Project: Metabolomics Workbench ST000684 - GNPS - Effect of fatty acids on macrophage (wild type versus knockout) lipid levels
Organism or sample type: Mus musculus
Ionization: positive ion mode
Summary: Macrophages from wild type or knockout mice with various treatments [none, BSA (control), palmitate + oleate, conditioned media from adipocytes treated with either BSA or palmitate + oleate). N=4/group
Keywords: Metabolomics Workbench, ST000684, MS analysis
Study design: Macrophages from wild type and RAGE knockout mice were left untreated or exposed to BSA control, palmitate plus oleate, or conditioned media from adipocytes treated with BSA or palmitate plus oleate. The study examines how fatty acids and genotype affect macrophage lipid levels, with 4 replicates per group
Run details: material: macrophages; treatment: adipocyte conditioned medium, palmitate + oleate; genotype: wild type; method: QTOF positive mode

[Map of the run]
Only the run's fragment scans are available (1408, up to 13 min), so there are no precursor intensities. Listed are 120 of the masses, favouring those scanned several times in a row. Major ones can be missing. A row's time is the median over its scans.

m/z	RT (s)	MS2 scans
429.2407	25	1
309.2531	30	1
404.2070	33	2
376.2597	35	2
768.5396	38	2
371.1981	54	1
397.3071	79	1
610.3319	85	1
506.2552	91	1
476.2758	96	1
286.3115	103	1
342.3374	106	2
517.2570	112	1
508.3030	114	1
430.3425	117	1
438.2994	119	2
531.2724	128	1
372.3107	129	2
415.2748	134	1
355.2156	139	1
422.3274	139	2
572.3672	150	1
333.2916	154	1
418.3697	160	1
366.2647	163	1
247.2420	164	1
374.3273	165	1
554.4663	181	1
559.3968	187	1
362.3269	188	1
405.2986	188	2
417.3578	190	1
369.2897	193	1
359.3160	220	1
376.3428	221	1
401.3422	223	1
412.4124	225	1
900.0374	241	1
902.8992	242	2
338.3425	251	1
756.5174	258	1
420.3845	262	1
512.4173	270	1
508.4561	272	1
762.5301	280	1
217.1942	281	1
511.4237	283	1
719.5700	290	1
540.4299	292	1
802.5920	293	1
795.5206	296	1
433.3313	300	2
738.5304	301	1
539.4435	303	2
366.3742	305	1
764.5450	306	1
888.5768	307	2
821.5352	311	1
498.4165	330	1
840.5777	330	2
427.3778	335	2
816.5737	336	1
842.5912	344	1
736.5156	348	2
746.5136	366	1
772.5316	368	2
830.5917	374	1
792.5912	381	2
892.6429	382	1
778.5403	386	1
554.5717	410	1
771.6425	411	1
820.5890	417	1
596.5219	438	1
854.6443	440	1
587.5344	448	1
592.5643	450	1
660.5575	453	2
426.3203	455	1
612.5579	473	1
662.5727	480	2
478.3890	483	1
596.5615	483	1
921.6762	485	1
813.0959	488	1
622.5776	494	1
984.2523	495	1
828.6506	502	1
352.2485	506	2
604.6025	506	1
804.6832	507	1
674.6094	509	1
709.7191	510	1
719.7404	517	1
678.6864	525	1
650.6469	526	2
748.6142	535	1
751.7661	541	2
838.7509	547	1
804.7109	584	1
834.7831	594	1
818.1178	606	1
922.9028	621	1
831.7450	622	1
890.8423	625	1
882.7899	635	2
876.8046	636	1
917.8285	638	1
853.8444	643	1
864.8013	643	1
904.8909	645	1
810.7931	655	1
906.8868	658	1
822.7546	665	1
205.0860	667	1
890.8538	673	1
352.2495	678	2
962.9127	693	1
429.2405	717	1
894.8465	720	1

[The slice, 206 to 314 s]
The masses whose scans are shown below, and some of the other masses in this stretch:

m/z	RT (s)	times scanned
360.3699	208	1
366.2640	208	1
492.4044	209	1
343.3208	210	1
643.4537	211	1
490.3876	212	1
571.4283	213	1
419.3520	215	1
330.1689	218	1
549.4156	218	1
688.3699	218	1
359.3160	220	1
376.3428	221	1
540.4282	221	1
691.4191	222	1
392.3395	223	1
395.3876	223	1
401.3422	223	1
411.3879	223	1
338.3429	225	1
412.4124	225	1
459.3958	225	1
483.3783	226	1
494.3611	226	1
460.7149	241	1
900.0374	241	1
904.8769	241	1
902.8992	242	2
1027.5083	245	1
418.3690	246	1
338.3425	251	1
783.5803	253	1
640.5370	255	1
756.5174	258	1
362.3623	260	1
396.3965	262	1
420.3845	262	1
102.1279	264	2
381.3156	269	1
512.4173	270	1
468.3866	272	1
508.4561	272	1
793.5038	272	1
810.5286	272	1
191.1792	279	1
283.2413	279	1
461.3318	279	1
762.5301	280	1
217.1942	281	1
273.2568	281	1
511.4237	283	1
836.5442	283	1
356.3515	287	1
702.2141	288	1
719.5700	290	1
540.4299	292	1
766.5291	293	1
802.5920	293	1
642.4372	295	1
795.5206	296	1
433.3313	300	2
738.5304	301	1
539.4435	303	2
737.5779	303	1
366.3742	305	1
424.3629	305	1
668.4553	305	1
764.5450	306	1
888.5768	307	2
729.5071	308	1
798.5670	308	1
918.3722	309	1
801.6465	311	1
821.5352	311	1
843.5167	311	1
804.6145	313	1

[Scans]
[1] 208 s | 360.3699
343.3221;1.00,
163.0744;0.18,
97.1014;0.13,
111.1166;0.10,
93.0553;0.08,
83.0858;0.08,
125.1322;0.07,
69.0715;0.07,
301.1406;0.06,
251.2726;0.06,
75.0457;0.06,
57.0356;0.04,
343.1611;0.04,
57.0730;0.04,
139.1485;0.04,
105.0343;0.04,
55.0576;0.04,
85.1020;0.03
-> Low-mass fragments fit 125.1322 C9H17+, 111.1166 C8H15+, 97.1014 C7H13+, 93.0553 C3H9O3+, 83.0858 C6H11+.

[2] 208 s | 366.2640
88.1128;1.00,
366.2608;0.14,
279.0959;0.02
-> Ion formula probably C21H36NO4+. A better scan would help confirm this.
Peaks:
  366.2608: precursor
  88.1128: C5H14N+

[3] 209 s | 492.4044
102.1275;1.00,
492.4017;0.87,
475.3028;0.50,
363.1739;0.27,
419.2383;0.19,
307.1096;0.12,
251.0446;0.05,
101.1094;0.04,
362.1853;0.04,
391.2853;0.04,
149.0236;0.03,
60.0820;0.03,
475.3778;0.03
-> Ion formula probably C28H55NNaO4+. This ion alone may not settle the call.

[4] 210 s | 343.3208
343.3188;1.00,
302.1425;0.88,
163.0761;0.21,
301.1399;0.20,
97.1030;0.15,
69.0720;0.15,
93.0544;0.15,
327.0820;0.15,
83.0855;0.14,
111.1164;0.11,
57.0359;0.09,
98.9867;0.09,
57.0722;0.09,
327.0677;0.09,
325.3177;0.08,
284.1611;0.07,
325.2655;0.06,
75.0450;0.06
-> Composition C21H43O3+; not identified further. A better scan would help confirm this.

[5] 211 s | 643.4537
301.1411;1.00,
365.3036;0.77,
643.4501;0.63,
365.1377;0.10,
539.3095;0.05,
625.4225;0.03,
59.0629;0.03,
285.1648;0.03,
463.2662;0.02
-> Ion formula probably C37H64NaO7+.
Peaks:
  643.4501: precursor
  301.1411: C16H22NaO4+

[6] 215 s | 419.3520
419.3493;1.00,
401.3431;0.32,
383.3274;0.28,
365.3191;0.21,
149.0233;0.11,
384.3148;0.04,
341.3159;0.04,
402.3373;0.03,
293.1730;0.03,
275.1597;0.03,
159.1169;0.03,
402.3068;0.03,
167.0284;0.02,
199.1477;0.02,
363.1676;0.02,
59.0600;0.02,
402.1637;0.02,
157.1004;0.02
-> Composition C27H47O3+; not identified further. A better scan would help confirm this.
Peaks:
  419.3493: precursor
  401.3431: C27H45O2+
  365.3191: C27H41+
  199.1477: C15H19+
  159.1169: C12H15+
  157.1004: C12H13+
Structure candidates for C27H46O3 [M+H]+, most likely first:
  Secosterol-B, CC(C)CCCC(C)C1CCC2C3C(CCC12C)C1(C)CCC(O)CC1(O)C3C=O, p=12%
  cholestan-6-oxo-3,5-diol (LMST01010126), CC(C)CCCC(C)C1CCC2C3CC(=O)C4(O)CC(O)CCC4(C)C3CCC12C, p=9%
  CC(C)CCCC(C)C1CCC2C3=CC(O)C4(O)CC(O)CCC4(C)C3CCC21C, p=3%
  other, p=76%

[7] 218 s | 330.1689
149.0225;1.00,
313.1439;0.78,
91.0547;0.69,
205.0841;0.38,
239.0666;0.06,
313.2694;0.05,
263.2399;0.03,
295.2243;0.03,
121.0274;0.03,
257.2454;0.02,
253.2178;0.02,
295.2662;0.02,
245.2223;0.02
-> Tentative formulas, best first: C19H24NO4+ 0.66. The first would be C19H20O4 as [M+NH4]+. If C19H24NO4+: assigned product ions: 313.1439 C19H21O4+, 149.0225 C8H5O3+, 91.0547 C7H7+.

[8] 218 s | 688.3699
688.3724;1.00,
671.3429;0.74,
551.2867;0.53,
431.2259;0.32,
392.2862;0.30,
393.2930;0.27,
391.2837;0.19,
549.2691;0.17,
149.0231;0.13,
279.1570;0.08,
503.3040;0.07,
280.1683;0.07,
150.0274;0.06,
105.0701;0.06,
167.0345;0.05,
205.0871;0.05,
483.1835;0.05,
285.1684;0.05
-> Neutral losses: NH3 to 671.3429. Low-mass fragments fit 105.0701 C8H9+.

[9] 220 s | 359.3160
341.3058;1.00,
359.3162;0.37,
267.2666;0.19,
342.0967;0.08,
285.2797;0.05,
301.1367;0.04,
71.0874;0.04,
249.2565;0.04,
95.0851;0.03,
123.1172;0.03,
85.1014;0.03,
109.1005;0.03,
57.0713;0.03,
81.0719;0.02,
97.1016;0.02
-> Probably MG 18:0, C21H42O4, as [M+H]+.
Peaks:
  359.3162: precursor
  341.3058: C21H41O3+
  285.2797: C18H37O2+

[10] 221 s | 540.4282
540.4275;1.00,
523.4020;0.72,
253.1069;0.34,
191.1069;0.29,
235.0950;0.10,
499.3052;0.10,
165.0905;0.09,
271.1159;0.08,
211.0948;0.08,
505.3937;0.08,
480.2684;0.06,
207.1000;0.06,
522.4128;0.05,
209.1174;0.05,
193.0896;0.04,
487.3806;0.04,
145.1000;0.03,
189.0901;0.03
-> Ion formula probably C31H58NO6+.
Peaks:
  540.4275: precursor
  523.4020: C31H55O6+
  522.4128: C31H56NO5+
  487.3806: C31H51O4+
  253.1069: C13H17O5+
  209.1174: C12H17O3+
  191.1069: C12H15O2+
  165.0905: C10H13O2+

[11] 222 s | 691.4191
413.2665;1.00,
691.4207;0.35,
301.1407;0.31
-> Ion formula probably C40H60NaO8+.
Peaks:
  691.4207: precursor
  301.1407: C16H22NaO4+

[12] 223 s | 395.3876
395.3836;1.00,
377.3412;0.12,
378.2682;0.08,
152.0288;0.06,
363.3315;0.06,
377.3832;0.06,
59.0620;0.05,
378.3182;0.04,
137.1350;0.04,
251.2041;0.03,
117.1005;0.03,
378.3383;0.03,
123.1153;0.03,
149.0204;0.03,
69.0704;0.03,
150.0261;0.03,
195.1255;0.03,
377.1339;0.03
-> Low-mass fragments fit 69.0704 C5H9+.

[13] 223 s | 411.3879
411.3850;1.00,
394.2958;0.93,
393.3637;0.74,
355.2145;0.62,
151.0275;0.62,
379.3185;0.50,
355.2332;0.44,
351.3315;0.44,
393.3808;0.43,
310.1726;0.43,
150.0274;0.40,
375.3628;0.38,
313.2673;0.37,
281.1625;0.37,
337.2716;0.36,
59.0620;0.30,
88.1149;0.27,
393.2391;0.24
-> Unknown.

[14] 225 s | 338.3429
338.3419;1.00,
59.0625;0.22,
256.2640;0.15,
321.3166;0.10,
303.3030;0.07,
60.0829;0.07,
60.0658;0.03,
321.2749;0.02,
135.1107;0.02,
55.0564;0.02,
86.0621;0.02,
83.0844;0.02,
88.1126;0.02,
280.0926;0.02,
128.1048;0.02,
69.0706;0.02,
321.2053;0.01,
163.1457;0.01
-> Composition C22H44NO+; not identified further.

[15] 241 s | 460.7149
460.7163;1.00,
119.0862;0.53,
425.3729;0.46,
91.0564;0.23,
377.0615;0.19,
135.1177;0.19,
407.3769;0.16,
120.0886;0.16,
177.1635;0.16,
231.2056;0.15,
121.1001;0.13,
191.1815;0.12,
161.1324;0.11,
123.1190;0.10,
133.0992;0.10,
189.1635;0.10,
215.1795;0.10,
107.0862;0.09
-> Low-mass fragments fit 161.1324 C12H17+, 135.1177 C10H15+, 119.0862 C9H11+, 107.0862 C8H11+.

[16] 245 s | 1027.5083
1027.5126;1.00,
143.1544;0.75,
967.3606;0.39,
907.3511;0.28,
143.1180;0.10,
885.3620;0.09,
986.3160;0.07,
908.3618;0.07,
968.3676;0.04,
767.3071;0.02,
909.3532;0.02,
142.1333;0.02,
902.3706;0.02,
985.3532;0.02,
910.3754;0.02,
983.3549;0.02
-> Low-mass fragments fit 143.1544 C8H19N2+, 143.1180 C7H15N2O+.

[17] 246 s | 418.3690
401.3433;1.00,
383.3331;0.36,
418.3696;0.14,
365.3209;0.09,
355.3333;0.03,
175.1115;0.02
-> [M+NH4]+ of C27H44O2; best candidate, uncertain: 7-Oxocholesterol, CC(C)CCCC(C)C1CCC2C3C(=O)C=C4CC(O)CCC4(C)C3CCC12C.
Peaks:
  418.3696: precursor
  401.3433: C27H45O2+
  383.3331: C27H43O+
  365.3209: C27H41+
Structure candidates for C27H44O2 [M+NH4]+, most likely first:
  7-Oxocholesterol, CC(C)CCCC(C)C1CCC2C3C(=O)C=C4CC(O)CCC4(C)C3CCC12C, p=53%
  CC(C)CCCC(C)C1CCC2C3CC(O)C4=CC(=O)CCC4(C)C3CCC12C, p=11%
  CC(C)CCCC(C)C1CCC2C3CCC45OC4C(=O)CCC5(C)C3CCC12C, p=6%
  CC(C)CCCC(C)C1CCC2C3CC(O)=C4CC5OC5CC4(C)C3CCC12C, p=3%
  other, p=27%

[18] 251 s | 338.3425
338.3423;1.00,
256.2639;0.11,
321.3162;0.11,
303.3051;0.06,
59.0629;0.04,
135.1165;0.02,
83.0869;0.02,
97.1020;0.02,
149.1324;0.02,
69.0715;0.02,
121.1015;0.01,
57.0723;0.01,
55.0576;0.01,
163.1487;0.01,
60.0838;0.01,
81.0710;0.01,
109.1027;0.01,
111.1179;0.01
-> Probably FA 22:1 amide, C22H43NO, as [M+H]+.
Peaks:
  338.3423: precursor
  321.3162: C22H41O+
  303.3051: C22H39+
  256.2639: C16H34NO+
  163.1487: C12H19+
  149.1324: C11H17+
  135.1165: C10H15+
  121.1015: C9H13+
  97.1020: C7H13+

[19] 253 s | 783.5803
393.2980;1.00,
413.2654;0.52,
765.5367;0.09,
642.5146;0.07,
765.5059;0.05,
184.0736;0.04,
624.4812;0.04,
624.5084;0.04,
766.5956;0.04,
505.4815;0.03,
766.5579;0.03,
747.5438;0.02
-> Likely formula C46H80O8 ([M+Na]+, ion C46H80NaO8+).
Peaks:
  413.2654: C24H38NaO4+

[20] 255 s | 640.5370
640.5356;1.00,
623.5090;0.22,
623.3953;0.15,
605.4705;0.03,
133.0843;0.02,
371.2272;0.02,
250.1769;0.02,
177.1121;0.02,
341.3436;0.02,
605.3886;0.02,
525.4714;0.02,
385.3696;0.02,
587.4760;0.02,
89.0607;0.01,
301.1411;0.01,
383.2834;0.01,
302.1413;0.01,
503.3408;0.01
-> Ion formula probably C34H74NO9+. The call may need more than this one scan.
Peaks:
  640.5356: precursor
  623.5090: C34H71O9+
  371.2272: C16H35O9+
Structure candidates for C34H70O9 [M+NH4]+, most likely first:
  CCCCCCCCCCCCCCCCCCOCCOCCOCCOCCOCCOCCOCCOCCO, p=23%
  other, p=77%

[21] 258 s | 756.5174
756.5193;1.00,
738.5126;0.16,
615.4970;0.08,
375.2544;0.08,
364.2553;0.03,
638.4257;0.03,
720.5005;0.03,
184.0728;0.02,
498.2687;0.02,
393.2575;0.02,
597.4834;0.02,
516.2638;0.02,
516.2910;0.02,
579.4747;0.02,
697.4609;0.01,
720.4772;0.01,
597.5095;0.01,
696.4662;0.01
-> Composition C41H75NO9P+; not identified further. Class: Glycerophospholipids.
Peaks:
  756.5193: precursor
  720.5005: C41H71NO7P+
  615.4970: C39H67O5+
  597.5095: C36H69O6+
  597.4834: C32H70O7P+
  375.2544: C23H35O4+
  184.0728: C5H15NO4P+

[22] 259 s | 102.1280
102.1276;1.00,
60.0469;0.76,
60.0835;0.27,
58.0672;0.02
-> Ion formula probably C6H16N+.

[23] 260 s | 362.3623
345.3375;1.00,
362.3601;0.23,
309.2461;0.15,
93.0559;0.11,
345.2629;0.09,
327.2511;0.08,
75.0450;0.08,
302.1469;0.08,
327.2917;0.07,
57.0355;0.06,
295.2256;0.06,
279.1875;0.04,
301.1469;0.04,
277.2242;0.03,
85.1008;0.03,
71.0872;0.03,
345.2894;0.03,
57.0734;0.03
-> Likely formula C21H44O3 ([M+NH4]+, ion C21H48NO3+). A better scan would help confirm this.
Peaks:
  362.3601: precursor
  345.3375: C21H45O3+
  75.0450: C3H7O2+

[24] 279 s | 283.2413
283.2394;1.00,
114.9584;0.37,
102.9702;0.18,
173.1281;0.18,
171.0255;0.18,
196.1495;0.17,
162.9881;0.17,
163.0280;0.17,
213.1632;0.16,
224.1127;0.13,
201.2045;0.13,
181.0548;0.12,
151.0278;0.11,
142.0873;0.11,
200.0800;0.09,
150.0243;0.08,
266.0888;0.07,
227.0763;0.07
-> Unknown.

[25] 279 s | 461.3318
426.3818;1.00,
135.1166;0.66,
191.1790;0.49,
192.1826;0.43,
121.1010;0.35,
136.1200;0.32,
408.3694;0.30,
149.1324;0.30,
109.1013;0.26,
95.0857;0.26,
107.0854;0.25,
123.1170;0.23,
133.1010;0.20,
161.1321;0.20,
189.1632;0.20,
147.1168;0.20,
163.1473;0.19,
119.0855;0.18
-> Low-mass fragments fit 163.1473 C12H19+, 161.1321 C12H17+, 149.1324 C11H17+, 147.1168 C11H15+, 135.1166 C10H15+, 133.1010 C10H13+, 123.1170 C9H15+, 121.1010 C9H13+, 119.0855 C9H11+, 109.1013 C8H13+, 107.0854 C8H11+, 95.0857 C7H11+.

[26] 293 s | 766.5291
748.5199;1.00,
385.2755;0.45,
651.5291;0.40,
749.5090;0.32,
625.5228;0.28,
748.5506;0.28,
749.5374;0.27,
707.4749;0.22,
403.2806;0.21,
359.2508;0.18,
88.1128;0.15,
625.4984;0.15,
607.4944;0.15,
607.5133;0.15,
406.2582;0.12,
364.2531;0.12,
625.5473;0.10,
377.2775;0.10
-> Neutral losses: H2O to 748.5199. Low-mass fragments fit 88.1128 C5H14N+.

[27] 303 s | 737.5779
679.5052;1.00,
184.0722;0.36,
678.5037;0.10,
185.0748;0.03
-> Neutral losses: C3H9N to 678.5037. Tentative formulas, best first: C39H82N2O8P+ 0.10.

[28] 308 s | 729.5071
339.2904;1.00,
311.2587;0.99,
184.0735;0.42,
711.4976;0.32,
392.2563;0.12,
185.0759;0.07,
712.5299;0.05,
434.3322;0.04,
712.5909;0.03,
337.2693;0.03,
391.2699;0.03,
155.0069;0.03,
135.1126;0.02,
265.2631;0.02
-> Neutral losses: H2O to 711.4976. Tentative formulas, best first: C42H69N2O8+ 0.39.

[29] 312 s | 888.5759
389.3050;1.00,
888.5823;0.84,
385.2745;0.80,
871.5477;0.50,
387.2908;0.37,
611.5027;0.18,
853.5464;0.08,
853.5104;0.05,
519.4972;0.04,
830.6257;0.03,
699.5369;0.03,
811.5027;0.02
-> Level 3: C50H79O10P | [M+NH4]+ | BMP 44:10 or isomer. Only the total of carbons and double bonds is known.
Peaks:
  888.5823: precursor
  389.3050: C25H41O3+
  387.2908: C25H39O3+
  385.2745: C25H37O3+

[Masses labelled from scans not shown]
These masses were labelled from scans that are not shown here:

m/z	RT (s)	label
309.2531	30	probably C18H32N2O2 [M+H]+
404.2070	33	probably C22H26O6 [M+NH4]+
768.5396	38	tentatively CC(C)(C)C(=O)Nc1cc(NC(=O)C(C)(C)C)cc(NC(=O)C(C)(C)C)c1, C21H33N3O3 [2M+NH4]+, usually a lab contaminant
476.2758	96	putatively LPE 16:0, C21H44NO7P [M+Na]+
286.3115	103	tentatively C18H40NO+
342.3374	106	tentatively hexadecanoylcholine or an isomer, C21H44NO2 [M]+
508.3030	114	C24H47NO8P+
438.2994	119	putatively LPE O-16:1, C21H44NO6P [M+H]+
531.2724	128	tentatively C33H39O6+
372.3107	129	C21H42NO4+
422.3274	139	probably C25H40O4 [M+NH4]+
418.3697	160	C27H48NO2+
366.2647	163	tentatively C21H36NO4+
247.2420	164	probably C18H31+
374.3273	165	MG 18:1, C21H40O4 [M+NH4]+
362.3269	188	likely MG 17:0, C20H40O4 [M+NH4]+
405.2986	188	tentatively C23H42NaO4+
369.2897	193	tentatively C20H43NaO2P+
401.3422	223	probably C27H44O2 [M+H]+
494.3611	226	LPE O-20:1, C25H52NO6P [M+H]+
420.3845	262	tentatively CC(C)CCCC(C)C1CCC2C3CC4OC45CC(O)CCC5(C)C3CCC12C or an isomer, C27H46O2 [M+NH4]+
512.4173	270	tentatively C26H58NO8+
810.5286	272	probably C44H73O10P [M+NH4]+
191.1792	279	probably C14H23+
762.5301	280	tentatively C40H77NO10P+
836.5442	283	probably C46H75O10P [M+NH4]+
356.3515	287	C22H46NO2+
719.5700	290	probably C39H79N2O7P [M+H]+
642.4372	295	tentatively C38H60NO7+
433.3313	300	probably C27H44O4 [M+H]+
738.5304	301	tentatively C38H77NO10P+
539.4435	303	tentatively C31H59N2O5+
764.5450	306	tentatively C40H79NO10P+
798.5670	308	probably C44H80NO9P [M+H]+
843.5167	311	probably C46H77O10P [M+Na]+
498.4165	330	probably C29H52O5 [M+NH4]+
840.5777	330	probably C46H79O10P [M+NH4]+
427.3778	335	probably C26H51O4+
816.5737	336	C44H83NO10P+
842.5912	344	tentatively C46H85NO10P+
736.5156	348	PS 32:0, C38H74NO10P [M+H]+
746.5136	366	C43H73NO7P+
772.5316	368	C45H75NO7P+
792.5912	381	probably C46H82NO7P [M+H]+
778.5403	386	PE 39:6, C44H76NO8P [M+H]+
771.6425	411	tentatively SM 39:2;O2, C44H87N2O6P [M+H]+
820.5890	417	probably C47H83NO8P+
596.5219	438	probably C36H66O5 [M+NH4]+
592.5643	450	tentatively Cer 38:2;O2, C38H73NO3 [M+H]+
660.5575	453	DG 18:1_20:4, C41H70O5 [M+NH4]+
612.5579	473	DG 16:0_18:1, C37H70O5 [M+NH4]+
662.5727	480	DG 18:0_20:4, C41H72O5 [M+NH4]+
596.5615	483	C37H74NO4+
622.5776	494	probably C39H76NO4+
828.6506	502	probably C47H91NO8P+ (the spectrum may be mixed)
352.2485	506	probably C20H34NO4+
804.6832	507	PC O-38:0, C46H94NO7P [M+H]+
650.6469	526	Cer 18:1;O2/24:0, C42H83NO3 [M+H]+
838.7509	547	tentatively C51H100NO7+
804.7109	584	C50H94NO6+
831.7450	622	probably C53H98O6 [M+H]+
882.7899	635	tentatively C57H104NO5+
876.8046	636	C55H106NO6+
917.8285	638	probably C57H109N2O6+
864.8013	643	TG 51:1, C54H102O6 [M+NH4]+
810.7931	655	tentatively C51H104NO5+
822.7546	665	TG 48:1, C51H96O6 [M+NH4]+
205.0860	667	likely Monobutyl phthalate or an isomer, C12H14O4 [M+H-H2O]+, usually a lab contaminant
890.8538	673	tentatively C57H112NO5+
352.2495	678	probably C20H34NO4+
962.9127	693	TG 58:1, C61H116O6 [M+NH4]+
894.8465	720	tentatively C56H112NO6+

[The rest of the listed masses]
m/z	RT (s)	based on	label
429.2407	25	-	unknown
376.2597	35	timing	probably [M+H]+ of the molecule that gives 768.5396 (C21H33N3O3), usually a lab contaminant
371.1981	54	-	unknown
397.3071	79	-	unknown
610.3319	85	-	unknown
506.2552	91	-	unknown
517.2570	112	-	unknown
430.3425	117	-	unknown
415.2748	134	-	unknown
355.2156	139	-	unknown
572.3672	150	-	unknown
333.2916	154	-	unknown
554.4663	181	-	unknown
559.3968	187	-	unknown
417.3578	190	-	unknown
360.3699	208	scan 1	unknown
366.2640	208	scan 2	tentatively C21H36NO4+
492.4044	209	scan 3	tentatively C28H55NNaO4+
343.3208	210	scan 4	probably C21H43O3+
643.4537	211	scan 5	tentatively C37H64NaO7+
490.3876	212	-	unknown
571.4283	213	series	probably a PEG-type polymer or detergent, in a series 44.026 Da apart in neutral mass
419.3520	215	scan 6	probably C27H47O3+
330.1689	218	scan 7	unknown
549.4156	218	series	probably a PEG-type polymer or detergent, in a series 44.026 Da apart in neutral mass
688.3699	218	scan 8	unknown
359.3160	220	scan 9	likely MG 18:0, C21H42O4 [M+H]+
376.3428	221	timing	probably [M+NH4]+ of the molecule that gives 359.3160 (likely MG 18:0)
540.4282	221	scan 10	tentatively C31H58NO6+
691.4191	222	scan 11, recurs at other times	tentatively C40H60NaO8+ (perhaps background, or a peak's tail)
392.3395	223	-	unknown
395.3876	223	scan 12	unknown
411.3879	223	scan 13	unknown
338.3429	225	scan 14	probably C22H44NO+
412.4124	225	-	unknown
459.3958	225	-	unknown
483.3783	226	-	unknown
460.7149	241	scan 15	unknown
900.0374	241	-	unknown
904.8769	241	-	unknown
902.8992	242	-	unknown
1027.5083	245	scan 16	unknown
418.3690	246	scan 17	tentatively 7-Oxocholesterol, C27H44O2 [M+NH4]+
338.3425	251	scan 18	likely FA 22:1 amide, C22H43NO [M+H]+, usually a lab contaminant
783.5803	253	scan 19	probably C46H80O8 [M+Na]+
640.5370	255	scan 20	tentatively C34H74NO9+
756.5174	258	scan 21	C41H75NO9P+
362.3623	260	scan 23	probably C21H44O3 [M+NH4]+
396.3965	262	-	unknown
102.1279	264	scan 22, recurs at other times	tentatively C6H16N+ (perhaps background, or a peak's tail)
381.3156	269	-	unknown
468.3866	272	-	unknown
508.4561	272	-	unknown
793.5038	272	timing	probably [M+H]+ of the molecule that gives 810.5286 (C44H73O10P)
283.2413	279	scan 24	unknown
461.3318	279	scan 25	unknown
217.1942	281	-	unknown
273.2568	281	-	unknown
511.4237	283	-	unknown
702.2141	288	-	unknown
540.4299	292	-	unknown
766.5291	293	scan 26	unknown
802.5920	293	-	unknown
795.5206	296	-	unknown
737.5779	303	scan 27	unknown
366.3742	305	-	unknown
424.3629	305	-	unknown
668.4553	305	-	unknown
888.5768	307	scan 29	tentatively BMP 44:10 or an isomer, C50H79O10P [M+NH4]+
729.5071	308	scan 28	unknown
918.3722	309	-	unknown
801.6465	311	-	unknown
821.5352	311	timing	probably [M+H]+ of the molecule that gives 843.5167 (C46H77O10P)
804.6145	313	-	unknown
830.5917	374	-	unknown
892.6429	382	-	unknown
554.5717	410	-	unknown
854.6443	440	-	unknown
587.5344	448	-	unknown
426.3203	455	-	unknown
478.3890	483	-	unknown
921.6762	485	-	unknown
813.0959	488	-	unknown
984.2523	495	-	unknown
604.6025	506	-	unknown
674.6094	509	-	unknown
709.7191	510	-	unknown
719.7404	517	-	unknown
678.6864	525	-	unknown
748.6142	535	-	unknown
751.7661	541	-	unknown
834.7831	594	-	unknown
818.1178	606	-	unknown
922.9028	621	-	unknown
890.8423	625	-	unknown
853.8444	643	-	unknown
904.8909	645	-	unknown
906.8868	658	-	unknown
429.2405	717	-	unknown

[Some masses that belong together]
- At 38 s, 2 masses probably come from one molecule, tentatively CC(C)(C)C(=O)Nc1cc(NC(=O)C(C)(C)C)cc(NC(=O)C(C)(C)C)c1 (C21H33N3O3), usually a lab contaminant: 768.5396 [2M+NH4]+ and 376.2597 [M+H]+.
- At 220 s, 2 masses probably come from one molecule, likely MG 18:0 (C21H42O4): 359.3160 [M+H]+ and 376.3428 [M+NH4]+.
- At 272 s, 2 masses probably come from one molecule, C44H73O10P: 810.5286 [M+NH4]+ and 793.5038 [M+H]+.
- At 311 s, 2 masses probably come from one molecule, C46H77O10P: 843.5167 [M+Na]+ and 821.5352 [M+H]+.